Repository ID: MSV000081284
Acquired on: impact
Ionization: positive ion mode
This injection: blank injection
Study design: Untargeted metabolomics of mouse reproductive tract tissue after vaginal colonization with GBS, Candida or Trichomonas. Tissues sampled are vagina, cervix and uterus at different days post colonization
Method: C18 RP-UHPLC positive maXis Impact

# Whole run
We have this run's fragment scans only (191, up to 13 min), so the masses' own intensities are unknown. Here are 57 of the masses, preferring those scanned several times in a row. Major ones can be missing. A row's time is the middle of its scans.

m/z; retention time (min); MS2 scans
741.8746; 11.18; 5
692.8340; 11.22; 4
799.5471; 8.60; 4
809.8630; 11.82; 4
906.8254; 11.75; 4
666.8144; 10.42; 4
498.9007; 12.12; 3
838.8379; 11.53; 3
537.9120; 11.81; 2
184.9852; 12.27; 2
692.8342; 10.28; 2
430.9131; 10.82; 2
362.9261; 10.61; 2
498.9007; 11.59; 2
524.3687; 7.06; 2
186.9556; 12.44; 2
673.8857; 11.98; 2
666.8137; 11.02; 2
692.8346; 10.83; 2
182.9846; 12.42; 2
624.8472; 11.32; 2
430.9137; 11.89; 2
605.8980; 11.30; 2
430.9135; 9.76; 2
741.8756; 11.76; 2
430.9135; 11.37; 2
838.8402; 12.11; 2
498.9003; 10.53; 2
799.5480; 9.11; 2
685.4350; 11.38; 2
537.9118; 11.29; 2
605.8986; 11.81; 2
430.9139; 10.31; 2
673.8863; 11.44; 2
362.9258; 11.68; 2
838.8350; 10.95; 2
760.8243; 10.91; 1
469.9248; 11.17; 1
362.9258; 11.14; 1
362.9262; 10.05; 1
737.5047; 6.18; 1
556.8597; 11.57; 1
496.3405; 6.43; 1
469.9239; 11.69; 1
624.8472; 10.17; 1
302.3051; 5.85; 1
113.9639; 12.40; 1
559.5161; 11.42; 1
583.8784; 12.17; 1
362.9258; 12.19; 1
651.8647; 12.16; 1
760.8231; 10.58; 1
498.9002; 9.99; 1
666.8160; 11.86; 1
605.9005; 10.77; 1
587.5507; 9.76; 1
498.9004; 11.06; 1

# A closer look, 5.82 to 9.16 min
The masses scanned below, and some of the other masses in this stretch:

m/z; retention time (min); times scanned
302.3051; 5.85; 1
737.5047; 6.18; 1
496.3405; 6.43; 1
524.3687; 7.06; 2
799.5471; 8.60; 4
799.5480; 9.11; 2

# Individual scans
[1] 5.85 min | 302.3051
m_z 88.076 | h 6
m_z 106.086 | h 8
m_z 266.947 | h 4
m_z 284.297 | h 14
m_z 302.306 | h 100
Likely formula C18H39NO2 ([M+H]+, ion C18H40NO2+). Estimated probability 0.95.
Structure candidates for C18H39NO2 [M+H]+, most likely first: 2,2'-(Tetradecylimino)diethanol, CCCCCCCCCCCCCCN(CCO)CCO (39%); none of these (61%)
Fragment ions: 302.306: precursor; 284.297: C18H38NO+; 106.086: C4H12NO2+; 88.076: C4H10NO+

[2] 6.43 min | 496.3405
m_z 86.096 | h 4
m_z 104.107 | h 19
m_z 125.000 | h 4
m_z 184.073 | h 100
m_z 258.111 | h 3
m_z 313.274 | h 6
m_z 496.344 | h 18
[M+H]+ of LPC 16:0, C24H50NO7P (rule-based lipid annotation).
Fragment ions: 496.344: precursor; 313.274: C19H37O3+; 184.073: C5H15NO4P+; 125.000: C2H6O4P+; 104.107: C5H14NO+

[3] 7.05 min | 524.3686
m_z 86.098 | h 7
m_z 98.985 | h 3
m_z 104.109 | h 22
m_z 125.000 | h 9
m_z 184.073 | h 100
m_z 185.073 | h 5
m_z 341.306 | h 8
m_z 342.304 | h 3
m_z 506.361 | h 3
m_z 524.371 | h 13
lysophosphatidylcholine; LPC 18:0; C26H54NO7P; [M+H]+. Branching and the place of the chain on the backbone are not determined.
Fragment ions: 524.371: precursor; 341.306: C21H41O3+; 184.073: C5H15NO4P+; 125.000: C2H6O4P+

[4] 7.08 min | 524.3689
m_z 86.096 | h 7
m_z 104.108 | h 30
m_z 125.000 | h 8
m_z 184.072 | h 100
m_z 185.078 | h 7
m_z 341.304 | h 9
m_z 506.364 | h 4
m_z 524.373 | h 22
Level 3: LPC 18:0 | C26H54NO7P | [M+H]+.
Fragment ions: 524.373: precursor; 506.364: C26H53NO6P+; 341.304: C21H41O3+; 184.072: C5H15NO4P+; 125.000: C2H6O4P+; 104.108: C5H14NO+; 86.096: C5H12N+

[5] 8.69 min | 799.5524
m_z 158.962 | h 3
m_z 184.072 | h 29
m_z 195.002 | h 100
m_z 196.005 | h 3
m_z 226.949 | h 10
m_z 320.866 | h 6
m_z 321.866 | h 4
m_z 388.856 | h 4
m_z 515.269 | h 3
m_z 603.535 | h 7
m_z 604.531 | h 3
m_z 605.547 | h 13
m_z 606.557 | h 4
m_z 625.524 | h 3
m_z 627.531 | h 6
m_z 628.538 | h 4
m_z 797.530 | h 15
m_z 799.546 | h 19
Likely formula C42H81O10P ([M+Na]+, ion C42H81NaO10P+). Estimated probability 0.95. Class: Glycerophospholipids.
Fragment ions: 799.546: precursor; 195.002: C3H9NaO6P+

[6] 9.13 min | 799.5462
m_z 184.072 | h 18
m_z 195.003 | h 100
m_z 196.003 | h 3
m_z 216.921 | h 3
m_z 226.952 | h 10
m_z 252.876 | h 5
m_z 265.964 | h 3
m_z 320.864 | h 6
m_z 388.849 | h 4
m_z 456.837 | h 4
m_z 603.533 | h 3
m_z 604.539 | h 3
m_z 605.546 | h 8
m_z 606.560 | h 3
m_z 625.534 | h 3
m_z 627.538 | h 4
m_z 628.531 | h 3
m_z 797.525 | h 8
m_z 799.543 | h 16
Likely formula C42H81O10P ([M+Na]+, ion C42H81NaO10P+). Estimated probability 0.94. Class: Glycerophospholipids.
Fragment ions: 799.543: precursor; 195.003: C3H9NaO6P+

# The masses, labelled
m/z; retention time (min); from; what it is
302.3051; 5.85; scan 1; probably C18H39NO2 [M+H]+
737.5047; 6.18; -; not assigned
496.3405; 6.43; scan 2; LPC 16:0, C24H50NO7P [M+H]+
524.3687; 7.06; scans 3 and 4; LPC 18:0, C26H54NO7P [M+H]+
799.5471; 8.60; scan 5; probably C42H81O10P [M+Na]+
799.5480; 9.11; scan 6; probably C42H81O10P [M+Na]+